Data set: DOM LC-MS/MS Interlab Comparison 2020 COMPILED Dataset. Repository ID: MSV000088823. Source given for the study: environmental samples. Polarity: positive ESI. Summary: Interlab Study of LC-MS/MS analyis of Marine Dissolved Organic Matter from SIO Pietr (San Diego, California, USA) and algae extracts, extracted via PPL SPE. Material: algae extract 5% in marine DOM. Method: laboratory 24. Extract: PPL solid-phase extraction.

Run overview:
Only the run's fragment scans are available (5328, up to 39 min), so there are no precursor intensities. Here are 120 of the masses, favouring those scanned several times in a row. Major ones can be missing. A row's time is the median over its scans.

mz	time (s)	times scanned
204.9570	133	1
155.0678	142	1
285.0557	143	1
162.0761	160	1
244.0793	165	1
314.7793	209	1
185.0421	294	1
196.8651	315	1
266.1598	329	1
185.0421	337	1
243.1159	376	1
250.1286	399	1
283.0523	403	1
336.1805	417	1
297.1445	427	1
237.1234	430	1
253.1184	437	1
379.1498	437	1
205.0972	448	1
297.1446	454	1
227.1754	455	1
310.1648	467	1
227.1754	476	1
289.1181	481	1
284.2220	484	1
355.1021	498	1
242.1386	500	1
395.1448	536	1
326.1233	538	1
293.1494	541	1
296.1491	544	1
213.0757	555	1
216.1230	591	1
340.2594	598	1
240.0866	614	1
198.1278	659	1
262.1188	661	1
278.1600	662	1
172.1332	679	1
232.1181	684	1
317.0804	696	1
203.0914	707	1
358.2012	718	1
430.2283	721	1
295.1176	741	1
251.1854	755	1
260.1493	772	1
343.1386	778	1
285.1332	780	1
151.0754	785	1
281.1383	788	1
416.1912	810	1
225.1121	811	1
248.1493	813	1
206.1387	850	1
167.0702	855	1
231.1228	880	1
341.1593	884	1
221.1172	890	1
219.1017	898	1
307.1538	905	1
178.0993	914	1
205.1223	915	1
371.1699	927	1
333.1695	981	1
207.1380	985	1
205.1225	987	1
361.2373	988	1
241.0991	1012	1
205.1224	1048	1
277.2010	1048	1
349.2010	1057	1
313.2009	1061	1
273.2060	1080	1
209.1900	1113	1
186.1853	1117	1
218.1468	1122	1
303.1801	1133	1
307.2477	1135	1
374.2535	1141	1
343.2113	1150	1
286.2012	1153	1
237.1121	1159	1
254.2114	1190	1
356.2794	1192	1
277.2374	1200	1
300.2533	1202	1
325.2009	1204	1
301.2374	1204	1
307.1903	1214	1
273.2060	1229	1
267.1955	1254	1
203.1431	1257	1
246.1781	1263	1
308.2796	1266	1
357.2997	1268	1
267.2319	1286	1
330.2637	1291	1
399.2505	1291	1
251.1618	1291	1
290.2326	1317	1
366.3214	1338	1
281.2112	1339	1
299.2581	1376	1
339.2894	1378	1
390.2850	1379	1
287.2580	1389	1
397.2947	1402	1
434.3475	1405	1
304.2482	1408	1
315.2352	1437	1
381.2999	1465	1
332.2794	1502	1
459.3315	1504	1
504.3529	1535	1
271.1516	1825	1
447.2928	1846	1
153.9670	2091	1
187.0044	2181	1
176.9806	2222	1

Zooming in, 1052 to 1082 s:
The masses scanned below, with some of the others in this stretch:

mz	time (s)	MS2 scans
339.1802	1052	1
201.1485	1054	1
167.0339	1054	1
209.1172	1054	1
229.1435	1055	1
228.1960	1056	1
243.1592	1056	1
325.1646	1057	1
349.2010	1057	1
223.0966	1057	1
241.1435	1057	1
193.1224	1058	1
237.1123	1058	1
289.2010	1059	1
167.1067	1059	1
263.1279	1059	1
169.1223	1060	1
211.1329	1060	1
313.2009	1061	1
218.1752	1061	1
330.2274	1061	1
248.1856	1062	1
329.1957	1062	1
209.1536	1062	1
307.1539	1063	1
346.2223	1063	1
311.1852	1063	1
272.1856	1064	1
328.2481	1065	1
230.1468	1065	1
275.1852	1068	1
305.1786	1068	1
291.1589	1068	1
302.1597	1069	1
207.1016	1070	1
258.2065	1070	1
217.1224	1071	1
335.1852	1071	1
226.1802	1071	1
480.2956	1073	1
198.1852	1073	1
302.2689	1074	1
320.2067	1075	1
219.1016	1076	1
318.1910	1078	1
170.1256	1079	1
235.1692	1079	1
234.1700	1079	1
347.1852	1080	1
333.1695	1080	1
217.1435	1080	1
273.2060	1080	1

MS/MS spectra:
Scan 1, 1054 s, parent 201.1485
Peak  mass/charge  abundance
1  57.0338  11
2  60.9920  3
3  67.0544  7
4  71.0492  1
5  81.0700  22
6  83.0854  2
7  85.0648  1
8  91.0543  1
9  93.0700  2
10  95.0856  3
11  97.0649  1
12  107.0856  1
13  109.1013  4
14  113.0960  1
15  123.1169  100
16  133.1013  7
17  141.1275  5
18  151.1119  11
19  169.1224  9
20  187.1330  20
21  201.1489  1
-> The ion is C11H21O3+. Estimated probability 1.00.
Peaks:
- 57.0338 C3H5O+
- 67.0544 C5H7+
- 81.0700 C6H9+
- 109.1013 C8H13+
- 123.1169 C9H15+
- 133.1013 C10H13+
- 141.1275 C9H17O+
- 151.1119 C10H15O+
- 169.1224 C10H17O2+
- 187.1330 C10H19O3+
- 201.1489 C11H21O3+ (precursor)

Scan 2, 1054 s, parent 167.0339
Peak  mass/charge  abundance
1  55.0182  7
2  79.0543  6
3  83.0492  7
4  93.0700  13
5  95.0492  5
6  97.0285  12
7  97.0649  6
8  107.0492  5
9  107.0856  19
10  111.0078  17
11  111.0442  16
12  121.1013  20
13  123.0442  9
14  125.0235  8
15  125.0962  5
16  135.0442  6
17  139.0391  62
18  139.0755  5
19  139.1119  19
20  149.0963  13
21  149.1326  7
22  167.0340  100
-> The ion is C8H7O4+. Estimated probability 1.00.
Peaks:
- 55.0182 C3H3O+
- 79.0543 C6H7+
- 83.0492 C5H7O+
- 95.0492 C6H7O+
- 97.0285 C5H5O2+
- 111.0078 C5H3O3+
- 111.0442 C6H7O2+
- 123.0442 C7H7O2+
- 125.0235 C6H5O3+
- 139.0391 C7H7O3+
- 167.0340 C8H7O4+ (precursor)

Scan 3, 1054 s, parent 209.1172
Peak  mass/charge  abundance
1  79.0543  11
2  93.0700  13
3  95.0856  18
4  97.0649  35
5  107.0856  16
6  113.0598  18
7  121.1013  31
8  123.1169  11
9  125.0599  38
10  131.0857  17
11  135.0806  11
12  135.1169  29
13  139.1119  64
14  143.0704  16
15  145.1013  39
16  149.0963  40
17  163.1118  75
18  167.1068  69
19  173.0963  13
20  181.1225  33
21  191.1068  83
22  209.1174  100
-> The ion is C12H17O3+. Estimated probability 1.00.
Peaks:
- 79.0543 C6H7+
- 93.0700 C7H9+
- 95.0856 C7H11+
- 97.0649 C6H9O+
- 107.0856 C8H11+
- 113.0598 C6H9O2+
- 121.1013 C9H13+
- 123.1169 C9H15+
- 125.0599 C7H9O2+
- 131.0857 C10H11+
- 135.0806 C9H11O+
- 135.1169 C10H15+
- 139.1119 C9H15O+
- 143.0704 C7H11O3+
- 145.1013 C11H13+
- 149.0963 C10H13O+
- 163.1118 C11H15O+
- 167.1068 C10H15O2+
- 173.0963 C12H13O+
- 181.1225 C11H17O2+
- 191.1068 C12H15O2+
- 209.1174 C12H17O3+ (precursor)

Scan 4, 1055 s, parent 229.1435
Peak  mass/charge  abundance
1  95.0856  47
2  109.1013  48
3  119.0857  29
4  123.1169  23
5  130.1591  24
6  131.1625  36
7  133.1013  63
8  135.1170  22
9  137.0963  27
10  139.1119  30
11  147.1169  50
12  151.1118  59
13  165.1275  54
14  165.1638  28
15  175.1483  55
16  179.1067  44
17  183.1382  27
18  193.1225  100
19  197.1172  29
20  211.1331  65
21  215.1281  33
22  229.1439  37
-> C12H21O4+; most likely C12H20O4 as [M+H]+. No structure assigned. Estimated probability 0.78.
Peaks:
- 95.0856 C7H11+
- 109.1013 C8H13+
- 119.0857 C9H11+
- 123.1169 C9H15+
- 133.1013 C10H13+
- 135.1170 C10H15+
- 137.0963 C9H13O+
- 139.1119 C9H15O+
- 147.1169 C11H15+
- 151.1118 C10H15O+
- 165.1275 C11H17O+
- 179.1067 C11H15O2+
- 183.1382 C11H19O2+
- 193.1225 C12H17O2+
- 197.1172 C11H17O3+
- 211.1331 C12H19O3+
- 215.1281 C11H19O4+
- 229.1439 C12H21O4+ (precursor)

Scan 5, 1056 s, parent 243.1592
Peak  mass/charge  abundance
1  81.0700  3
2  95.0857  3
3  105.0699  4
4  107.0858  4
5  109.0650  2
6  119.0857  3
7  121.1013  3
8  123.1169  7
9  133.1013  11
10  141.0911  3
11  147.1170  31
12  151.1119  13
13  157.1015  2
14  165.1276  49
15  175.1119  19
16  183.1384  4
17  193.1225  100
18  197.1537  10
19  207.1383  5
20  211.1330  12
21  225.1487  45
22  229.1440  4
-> The ion is C13H23O4+. Estimated probability 1.00.
Peaks:
- 105.0699 C8H9+
- 123.1169 C9H15+
- 133.1013 C10H13+
- 147.1170 C11H15+
- 151.1119 C10H15O+
- 165.1276 C11H17O+
- 175.1119 C12H15O+
- 193.1225 C12H17O2+
- 197.1537 C12H21O2+
- 207.1383 C13H19O2+
- 211.1330 C12H19O3+
- 225.1487 C13H21O3+

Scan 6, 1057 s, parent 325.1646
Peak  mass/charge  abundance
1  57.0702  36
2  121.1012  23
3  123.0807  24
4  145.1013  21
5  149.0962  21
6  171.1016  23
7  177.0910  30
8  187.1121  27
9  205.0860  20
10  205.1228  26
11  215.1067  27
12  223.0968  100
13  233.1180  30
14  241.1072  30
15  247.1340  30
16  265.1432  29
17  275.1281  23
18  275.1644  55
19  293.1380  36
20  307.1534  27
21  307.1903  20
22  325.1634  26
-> The ion is C17H25O6+. Estimated probability 0.99.
Peaks:
- 57.0702 C4H9+
- 121.1012 C9H13+
- 123.0807 C8H11O+
- 145.1013 C11H13+
- 149.0962 C10H13O+
- 171.1016 C9H15O3+
- 177.0910 C11H13O2+
- 187.1121 C13H15O+
- 205.0860 C12H13O3+
- 205.1228 C13H17O2+
- 215.1067 C14H15O2+
- 223.0968 C12H15O4+
- 233.1180 C14H17O3+
- 241.1072 C12H17O5+
- 247.1340 C15H19O3+
- 265.1432 C15H21O4+
- 275.1281 C16H19O4+
- 293.1380 C16H21O5+
- 307.1534 C17H23O5+
- 325.1634 C17H25O6+ (precursor)

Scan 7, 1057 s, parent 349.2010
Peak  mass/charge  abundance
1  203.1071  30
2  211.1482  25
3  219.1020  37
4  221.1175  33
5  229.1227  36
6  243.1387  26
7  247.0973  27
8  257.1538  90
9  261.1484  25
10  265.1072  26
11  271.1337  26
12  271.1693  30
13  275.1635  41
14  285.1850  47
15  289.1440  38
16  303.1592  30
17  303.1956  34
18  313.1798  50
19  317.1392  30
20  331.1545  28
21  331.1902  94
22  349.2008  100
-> C20H29O5+; most likely C20H28O5 as [M+H]+. No structure assigned. Estimated probability 0.83.
Peaks:
- 203.1071 C13H15O2+
- 211.1482 C16H19+
- 219.1020 C13H15O3+
- 221.1175 C13H17O3+
- 229.1227 C15H17O2+
- 243.1387 C16H19O2+
- 247.0973 C14H15O4+
- 257.1538 C17H21O2+
- 261.1484 C16H21O3+
- 265.1072 C14H17O5+
- 271.1337 C17H19O3+
- 271.1693 C18H23O2+
- 275.1635 C17H23O3+
- 285.1850 C19H25O2+
- 289.1440 C17H21O4+
- 303.1592 C18H23O4+
- 303.1956 C19H27O3+
- 313.1798 C20H25O3+
- 331.1902 C20H27O4+
- 349.2008 C20H29O5+ (precursor)

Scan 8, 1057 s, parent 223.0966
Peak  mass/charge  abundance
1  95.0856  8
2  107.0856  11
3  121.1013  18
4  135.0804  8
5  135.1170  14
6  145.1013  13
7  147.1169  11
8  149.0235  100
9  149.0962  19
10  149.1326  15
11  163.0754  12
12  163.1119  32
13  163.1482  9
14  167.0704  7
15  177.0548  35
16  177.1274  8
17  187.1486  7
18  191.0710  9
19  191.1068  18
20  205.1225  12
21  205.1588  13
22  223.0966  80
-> The ion is C12H15O4+. Estimated probability 1.00.
Peaks:
- 95.0856 C7H11+
- 107.0856 C8H11+
- 121.1013 C9H13+
- 135.0804 C9H11O+
- 135.1170 C10H15+
- 145.1013 C11H13+
- 149.0235 C8H5O3+
- 149.0962 C10H13O+
- 163.0754 C10H11O2+
- 167.0704 C9H11O3+
- 177.0548 C10H9O3+
- 191.0710 C11H11O3+
- 223.0966 C12H15O4+ (precursor)

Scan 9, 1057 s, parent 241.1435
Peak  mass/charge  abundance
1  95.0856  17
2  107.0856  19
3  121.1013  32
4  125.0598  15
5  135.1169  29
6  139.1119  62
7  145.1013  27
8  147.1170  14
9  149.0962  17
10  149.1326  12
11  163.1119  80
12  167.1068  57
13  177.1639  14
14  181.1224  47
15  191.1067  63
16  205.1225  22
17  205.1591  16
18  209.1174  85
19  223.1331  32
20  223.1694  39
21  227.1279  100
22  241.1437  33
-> The ion is C13H21O4+. Estimated probability 1.00.
Peaks:
- 95.0856 C7H11+
- 107.0856 C8H11+
- 121.1013 C9H13+
- 125.0598 C7H9O2+
- 135.1169 C10H15+
- 139.1119 C9H15O+
- 145.1013 C11H13+
- 147.1170 C11H15+
- 149.0962 C10H13O+
- 149.1326 C11H17+
- 163.1119 C11H15O+
- 167.1068 C10H15O2+
- 181.1224 C11H17O2+
- 191.1067 C12H15O2+
- 205.1225 C13H17O2+
- 209.1174 C12H17O3+
- 223.1331 C13H19O3+
- 227.1279 C12H19O4+
- 241.1437 C13H21O4+ (precursor)

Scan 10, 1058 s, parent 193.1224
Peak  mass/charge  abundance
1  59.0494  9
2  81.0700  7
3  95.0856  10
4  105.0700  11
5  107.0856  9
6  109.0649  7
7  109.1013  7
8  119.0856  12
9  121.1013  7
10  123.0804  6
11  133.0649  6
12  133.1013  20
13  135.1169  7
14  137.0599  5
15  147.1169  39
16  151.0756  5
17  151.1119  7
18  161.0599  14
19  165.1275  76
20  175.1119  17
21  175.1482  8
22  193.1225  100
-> The ion is C12H17O2+. Estimated probability 1.00.
Peaks:
- 59.0494 C3H7O+
- 81.0700 C6H9+
- 95.0856 C7H11+
- 105.0700 C8H9+
- 107.0856 C8H11+
- 109.0649 C7H9O+
- 109.1013 C8H13+
- 119.0856 C9H11+
- 121.1013 C9H13+
- 123.0804 C8H11O+
- 133.0649 C9H9O+
- 133.1013 C10H13+
- 135.1169 C10H15+
- 137.0599 C8H9O2+
- 147.1169 C11H15+
- 151.0756 C9H11O2+
- 151.1119 C10H15O+
- 165.1275 C11H17O+
- 175.1119 C12H15O+
- 193.1225 C12H17O2+ (precursor)

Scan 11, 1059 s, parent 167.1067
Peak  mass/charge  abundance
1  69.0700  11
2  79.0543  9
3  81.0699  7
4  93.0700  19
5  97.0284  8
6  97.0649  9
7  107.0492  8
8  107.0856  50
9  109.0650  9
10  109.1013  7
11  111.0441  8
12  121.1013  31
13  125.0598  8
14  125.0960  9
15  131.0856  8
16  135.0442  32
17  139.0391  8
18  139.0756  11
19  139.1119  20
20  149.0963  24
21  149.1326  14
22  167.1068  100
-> The ion is C10H15O2+. Estimated probability 1.00.
Peaks:
- 69.0700 C5H9+
- 79.0543 C6H7+
- 81.0699 C6H9+
- 93.0700 C7H9+
- 97.0284 C5H5O2+
- 97.0649 C6H9O+
- 107.0492 C7H7O+
- 107.0856 C8H11+
- 109.0650 C7H9O+
- 109.1013 C8H13+
- 111.0441 C6H7O2+
- 121.1013 C9H13+
- 125.0598 C7H9O2+
- 125.0960 C8H13O+
- 131.0856 C10H11+
- 139.0756 C8H11O2+
- 139.1119 C9H15O+
- 149.0963 C10H13O+
- 167.1068 C10H15O2+ (precursor)

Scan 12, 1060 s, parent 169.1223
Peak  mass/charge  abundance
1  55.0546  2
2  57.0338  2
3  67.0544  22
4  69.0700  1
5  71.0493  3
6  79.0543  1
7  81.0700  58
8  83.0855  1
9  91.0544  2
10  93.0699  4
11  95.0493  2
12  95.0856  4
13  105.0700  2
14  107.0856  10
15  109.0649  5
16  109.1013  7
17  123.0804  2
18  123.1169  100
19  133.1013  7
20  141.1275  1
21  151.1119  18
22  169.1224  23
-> The ion is C10H17O2+. Possibly formed in the source. Estimated probability 1.00.
Peaks:
- 67.0544 C5H7+
- 81.0700 C6H9+
- 95.0856 C7H11+
- 107.0856 C8H11+
- 109.0649 C7H9O+
- 109.1013 C8H13+
- 123.1169 C9H15+
- 133.1013 C10H13+
- 151.1119 C10H15O+
- 169.1224 C10H17O2+ (precursor)

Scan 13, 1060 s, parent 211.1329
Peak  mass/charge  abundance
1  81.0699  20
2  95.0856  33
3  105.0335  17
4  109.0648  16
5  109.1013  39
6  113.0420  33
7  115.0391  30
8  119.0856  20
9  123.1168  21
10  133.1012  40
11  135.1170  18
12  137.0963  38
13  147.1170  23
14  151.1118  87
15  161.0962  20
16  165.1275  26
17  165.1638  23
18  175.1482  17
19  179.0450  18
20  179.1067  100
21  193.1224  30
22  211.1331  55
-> Level 3: related to the [M+H]+ ion of Methyl jasmonate, CCC=CCC1C(=O)CCC1CC(=O)OC, with -CH2 (-14.0157 Da). Formula C12H18O3, [M+H]+. The formula is firmer than the structure.
Peaks:
- 81.0699 C6H9+
- 95.0856 C7H11+
- 109.0648 C7H9O+
- 109.1013 C8H13+
- 119.0856 C9H11+
- 123.1168 C9H15+
- 133.1012 C10H13+
- 135.1170 C10H15+
- 137.0963 C9H13O+
- 147.1170 C11H15+
- 151.1118 C10H15O+
- 161.0962 C11H13O+
- 165.1275 C11H17O+
- 179.1067 C11H15O2+
- 193.1224 C12H17O2+
- 211.1331 C12H19O3+ (precursor)

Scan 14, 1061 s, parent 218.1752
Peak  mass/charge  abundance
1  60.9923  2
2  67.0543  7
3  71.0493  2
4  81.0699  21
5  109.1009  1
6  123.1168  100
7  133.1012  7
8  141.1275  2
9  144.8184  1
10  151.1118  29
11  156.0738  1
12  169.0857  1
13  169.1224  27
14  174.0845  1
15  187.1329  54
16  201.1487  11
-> The ion is C11H24NO3+. Estimated probability 1.00. Class: Fatty Acyls.
Peaks:
- 67.0543 C5H7+
- 81.0699 C6H9+
- 123.1168 C9H15+
- 133.1012 C10H13+
- 151.1118 C10H15O+
- 169.1224 C10H17O2+
- 187.1329 C10H19O3+
- 201.1487 C11H21O3+

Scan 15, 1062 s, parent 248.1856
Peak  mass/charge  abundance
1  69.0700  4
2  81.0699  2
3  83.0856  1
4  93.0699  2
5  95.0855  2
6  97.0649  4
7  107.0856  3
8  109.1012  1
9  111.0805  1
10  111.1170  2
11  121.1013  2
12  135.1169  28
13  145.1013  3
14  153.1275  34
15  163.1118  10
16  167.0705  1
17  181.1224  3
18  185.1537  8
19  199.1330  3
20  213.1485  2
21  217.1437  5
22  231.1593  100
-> C12H26NO4+; most likely C12H22O4 as [M+NH4]+. No structure assigned. Estimated probability 0.99.
Peaks:
- 97.0649 C6H9O+
- 135.1169 C10H15+
- 153.1275 C10H17O+
- 163.1118 C11H15O+
- 185.1537 C11H21O2+
- 217.1437 C11H21O4+
- 231.1593 C12H23O4+

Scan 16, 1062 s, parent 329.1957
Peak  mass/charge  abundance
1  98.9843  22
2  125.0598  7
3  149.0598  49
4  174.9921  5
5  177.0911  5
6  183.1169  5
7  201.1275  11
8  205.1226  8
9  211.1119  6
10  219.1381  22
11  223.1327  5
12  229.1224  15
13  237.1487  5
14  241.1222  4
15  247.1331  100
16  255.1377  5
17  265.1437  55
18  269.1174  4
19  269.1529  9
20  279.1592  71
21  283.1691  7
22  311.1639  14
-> C17H29O6+; most likely C17H28O6 as [M+H]+. No structure assigned. Estimated probability 0.95.
Peaks:
- 125.0598 C7H9O2+
- 149.0598 C9H9O2+
- 177.0911 C11H13O2+
- 183.1169 C14H15+
- 201.1275 C14H17O+
- 211.1119 C15H15O+
- 219.1381 C14H19O2+
- 223.1327 C13H19O3+
- 229.1224 C15H17O2+
- 237.1487 C14H21O3+
- 241.1222 C16H17O2+
- 247.1331 C15H19O3+
- 265.1437 C15H21O4+
- 279.1592 C16H23O4+

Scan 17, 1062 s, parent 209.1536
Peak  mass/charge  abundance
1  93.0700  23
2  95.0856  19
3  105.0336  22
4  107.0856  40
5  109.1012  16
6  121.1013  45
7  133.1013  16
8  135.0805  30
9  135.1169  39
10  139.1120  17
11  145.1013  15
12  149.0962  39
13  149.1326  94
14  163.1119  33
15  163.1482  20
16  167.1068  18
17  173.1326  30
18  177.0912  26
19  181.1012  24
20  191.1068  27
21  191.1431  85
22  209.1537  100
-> The ion is C13H21O2+. Estimated probability 1.00.
Peaks:
- 93.0700 C7H9+
- 95.0856 C7H11+
- 105.0336 C7H5O+
- 107.0856 C8H11+
- 109.1012 C8H13+
- 121.1013 C9H13+
- 133.1013 C10H13+
- 135.0805 C9H11O+
- 135.1169 C10H15+
- 139.1120 C9H15O+
- 145.1013 C11H13+
- 149.0962 C10H13O+
- 149.1326 C11H17+
- 163.1119 C11H15O+
- 163.1482 C12H19+
- 167.1068 C10H15O2+
- 173.1326 C13H17+
- 191.1431 C13H19O+
- 209.1537 C13H21O2+ (precursor)

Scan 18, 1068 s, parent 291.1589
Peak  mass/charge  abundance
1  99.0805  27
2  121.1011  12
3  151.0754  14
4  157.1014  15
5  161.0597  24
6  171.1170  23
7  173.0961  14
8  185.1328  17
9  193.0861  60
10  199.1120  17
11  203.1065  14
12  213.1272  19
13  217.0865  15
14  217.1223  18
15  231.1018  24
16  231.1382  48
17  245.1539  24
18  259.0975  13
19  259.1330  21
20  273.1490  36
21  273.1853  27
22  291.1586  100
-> The ion is C17H23O4+. Estimated probability 1.00.
Peaks:
- 99.0805 C6H11O+
- 121.1011 C9H13+
- 151.0754 C9H11O2+
- 157.1014 C12H13+
- 161.0597 C10H9O2+
- 171.1170 C13H15+
- 173.0961 C12H13O+
- 185.1328 C14H17+
- 193.0861 C11H13O3+
- 199.1120 C14H15O+
- 203.1065 C13H15O2+
- 213.1272 C15H17O+
- 217.0865 C13H13O3+
- 217.1223 C14H17O2+
- 231.1018 C14H15O3+
- 231.1382 C15H19O2+
- 245.1539 C16H21O2+
- 259.1330 C16H19O3+
- 273.1490 C17H21O3+
- 291.1586 C17H23O4+ (precursor)

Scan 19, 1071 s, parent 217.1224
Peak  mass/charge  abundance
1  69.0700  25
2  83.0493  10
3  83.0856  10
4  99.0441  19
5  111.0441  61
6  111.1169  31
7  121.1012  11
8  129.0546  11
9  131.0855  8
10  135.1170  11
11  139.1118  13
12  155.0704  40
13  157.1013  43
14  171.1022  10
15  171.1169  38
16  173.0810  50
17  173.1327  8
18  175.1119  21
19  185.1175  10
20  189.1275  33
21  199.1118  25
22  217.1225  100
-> The ion is C14H17O2+. Estimated probability 0.97.
Peaks:
- 69.0700 C5H9+
- 83.0493 C5H7O+
- 83.0856 C6H11+
- 99.0441 C5H7O2+
- 111.0441 C6H7O2+
- 121.1012 C9H13+
- 131.0855 C10H11+
- 135.1170 C10H15+
- 157.1013 C12H13+
- 171.1169 C13H15+
- 173.1327 C13H17+
- 175.1119 C12H15O+
- 189.1275 C13H17O+
- 199.1118 C14H15O+
- 217.1225 C14H17O2+ (precursor)

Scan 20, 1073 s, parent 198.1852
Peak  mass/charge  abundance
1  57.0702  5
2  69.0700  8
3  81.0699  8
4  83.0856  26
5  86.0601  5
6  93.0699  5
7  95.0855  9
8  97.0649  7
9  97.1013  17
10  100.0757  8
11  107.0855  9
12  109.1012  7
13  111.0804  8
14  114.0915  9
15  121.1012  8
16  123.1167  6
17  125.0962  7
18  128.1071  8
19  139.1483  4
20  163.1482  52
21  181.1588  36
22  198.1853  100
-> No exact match. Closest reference: 12-Hydroxy lauric acid, O=C(O)CCCCCCCCCCCO ([M+H-H2O]+ 199.1693), shifted by -0.9840 (+HN -O). Ion formula C12H24NO+. Probably O replaced by NH (such as acid to amide); the site is not known. The formula is firmer than the structure.
Peaks:
- 57.0702 C4H9+
- 69.0700 C5H9+
- 81.0699 C6H9+
- 83.0856 C6H11+
- 93.0699 C7H9+
- 95.0855 C7H11+
- 97.0649 C6H9O+
- 97.1013 C7H13+
- 100.0757 C5H10NO+
- 107.0855 C8H11+
- 109.1012 C8H13+
- 111.0804 C7H11O+
- 114.0915 C6H12NO+
- 121.1012 C9H13+
- 123.1167 C9H15+
- 125.0962 C8H13O+
- 128.1071 C7H14NO+
- 139.1483 C10H19+
- 163.1482 C12H19+
- 181.1588 C12H21O+
- 198.1853 C12H24NO+ (precursor)

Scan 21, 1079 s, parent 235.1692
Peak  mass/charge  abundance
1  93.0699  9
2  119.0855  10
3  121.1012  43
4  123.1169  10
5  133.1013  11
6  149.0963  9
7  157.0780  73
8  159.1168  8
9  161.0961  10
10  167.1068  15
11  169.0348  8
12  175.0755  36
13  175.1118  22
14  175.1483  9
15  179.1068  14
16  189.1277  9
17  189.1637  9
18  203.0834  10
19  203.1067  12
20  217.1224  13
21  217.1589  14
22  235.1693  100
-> The ion is C15H23O2+. Estimated probability 1.00.
Peaks:
- 93.0699 C7H9+
- 119.0855 C9H11+
- 121.1012 C9H13+
- 123.1169 C9H15+
- 133.1013 C10H13+
- 149.0963 C10H13O+
- 159.1168 C12H15+
- 161.0961 C11H13O+
- 167.1068 C10H15O2+
- 175.1118 C12H15O+
- 175.1483 C13H19+
- 179.1068 C11H15O2+
- 189.1277 C13H17O+
- 189.1637 C14H21+
- 217.1589 C15H21O+
- 235.1693 C15H23O2+ (precursor)

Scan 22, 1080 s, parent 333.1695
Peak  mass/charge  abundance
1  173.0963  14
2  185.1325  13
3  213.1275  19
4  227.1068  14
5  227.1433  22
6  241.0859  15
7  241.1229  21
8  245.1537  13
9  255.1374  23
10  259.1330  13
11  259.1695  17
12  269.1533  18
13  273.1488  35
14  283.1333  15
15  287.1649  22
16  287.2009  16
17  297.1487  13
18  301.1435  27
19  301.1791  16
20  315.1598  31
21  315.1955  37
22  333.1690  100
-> The ion is C19H25O5+. Estimated probability 1.00.
Peaks:
- 173.0963 C12H13O+
- 185.1325 C14H17+
- 213.1275 C15H17O+
- 227.1068 C15H15O2+
- 227.1433 C16H19O+
- 241.1229 C16H17O2+
- 245.1537 C16H21O2+
- 255.1374 C17H19O2+
- 259.1330 C16H19O3+
- 259.1695 C17H23O2+
- 269.1533 C18H21O2+
- 273.1488 C17H21O3+
- 283.1333 C18H19O3+
- 287.1649 C18H23O3+
- 297.1487 C19H21O3+
- 301.1435 C18H21O4+
- 315.1598 C19H23O4+
- 333.1690 C19H25O5+ (precursor)

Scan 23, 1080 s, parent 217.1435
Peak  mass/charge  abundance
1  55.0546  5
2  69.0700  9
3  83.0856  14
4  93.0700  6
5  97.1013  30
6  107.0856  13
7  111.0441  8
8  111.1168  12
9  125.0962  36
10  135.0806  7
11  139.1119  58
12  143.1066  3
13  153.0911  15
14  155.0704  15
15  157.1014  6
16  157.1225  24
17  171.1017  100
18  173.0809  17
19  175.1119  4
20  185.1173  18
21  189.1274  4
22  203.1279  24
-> C11H21O4+; most likely C11H20O4 as [M+H]+. No structure assigned. Estimated probability 0.92.
Peaks:
- 55.0546 C4H7+
- 69.0700 C5H9+
- 83.0856 C6H11+
- 93.0700 C7H9+
- 97.1013 C7H13+
- 107.0856 C8H11+
- 111.0441 C6H7O2+
- 111.1168 C8H15+
- 125.0962 C8H13O+
- 135.0806 C9H11O+
- 139.1119 C9H15O+
- 153.0911 C9H13O2+
- 155.0704 C8H11O3+
- 157.1225 C9H17O2+
- 171.1017 C9H15O3+
- 173.0809 C8H13O4+
- 185.1173 C10H17O3+
- 203.1279 C10H19O4+

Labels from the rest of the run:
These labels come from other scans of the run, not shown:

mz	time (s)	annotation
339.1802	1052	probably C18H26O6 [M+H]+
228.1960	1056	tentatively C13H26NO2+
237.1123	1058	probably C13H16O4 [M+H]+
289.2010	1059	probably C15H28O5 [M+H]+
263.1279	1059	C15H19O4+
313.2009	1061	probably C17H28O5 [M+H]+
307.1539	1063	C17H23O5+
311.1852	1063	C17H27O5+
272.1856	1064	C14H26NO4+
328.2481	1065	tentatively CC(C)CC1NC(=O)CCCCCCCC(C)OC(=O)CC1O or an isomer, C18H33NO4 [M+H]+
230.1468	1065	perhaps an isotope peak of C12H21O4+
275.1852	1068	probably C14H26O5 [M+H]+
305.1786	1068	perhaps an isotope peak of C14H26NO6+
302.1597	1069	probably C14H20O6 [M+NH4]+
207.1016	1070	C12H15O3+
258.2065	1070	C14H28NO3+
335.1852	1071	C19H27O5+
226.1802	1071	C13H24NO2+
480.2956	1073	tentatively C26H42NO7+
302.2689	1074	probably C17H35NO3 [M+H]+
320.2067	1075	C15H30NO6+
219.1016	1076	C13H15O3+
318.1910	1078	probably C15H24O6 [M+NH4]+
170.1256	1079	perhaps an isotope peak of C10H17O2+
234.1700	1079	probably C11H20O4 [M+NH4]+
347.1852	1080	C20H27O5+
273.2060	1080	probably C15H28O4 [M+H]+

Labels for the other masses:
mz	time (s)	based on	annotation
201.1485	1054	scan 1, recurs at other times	C11H21O3+ (perhaps background, or a peak's tail)
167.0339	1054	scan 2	C8H7O4+
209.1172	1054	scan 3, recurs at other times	C12H17O3+ (perhaps background, or a peak's tail)
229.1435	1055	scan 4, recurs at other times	probably C12H20O4 [M+H]+ (perhaps background, or a peak's tail)
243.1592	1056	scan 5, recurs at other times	C13H23O4+ (perhaps background, or a peak's tail)
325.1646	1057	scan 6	C17H25O6+
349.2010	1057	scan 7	probably C20H28O5 [M+H]+
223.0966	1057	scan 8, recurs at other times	C12H15O4+ (perhaps background, or a peak's tail)
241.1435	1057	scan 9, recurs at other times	C13H21O4+ (perhaps background, or a peak's tail)
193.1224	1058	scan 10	C12H17O2+
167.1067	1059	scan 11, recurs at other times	C10H15O2+ (perhaps background, or a peak's tail)
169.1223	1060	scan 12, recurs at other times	C10H17O2+ (perhaps background, or a peak's tail)
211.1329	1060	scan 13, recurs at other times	probably C12H18O3 [M+H]+ (perhaps background, or a peak's tail)
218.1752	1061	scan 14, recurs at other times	C11H24NO3+ (perhaps background, or a peak's tail)
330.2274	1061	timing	probably [M+NH4]+ of the molecule that gives 313.2009 (C17H28O5)
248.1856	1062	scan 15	probably C12H22O4 [M+NH4]+
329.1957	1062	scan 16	probably C17H28O6 [M+H]+
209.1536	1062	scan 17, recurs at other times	C13H21O2+ (perhaps background, or a peak's tail)
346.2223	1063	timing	probably [M+NH4]+ of the molecule that gives 329.1957 (C17H28O6)
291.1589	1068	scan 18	C17H23O4+
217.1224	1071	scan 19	C14H17O2+
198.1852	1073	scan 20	C12H24NO+
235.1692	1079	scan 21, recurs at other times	C15H23O2+ (perhaps background, or a peak's tail)
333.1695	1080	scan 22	C19H25O5+
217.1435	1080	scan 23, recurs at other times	probably C11H20O4 [M+H]+ (perhaps background, or a peak's tail)

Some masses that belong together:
- At 1061 s, 2 masses probably come from one molecule, C17H28O5: 313.2009 [M+H]+ and 330.2274 [M+NH4]+.
- At 1062 s, 2 masses probably come from one molecule, C17H28O6: 329.1957 [M+H]+ and 346.2223 [M+NH4]+.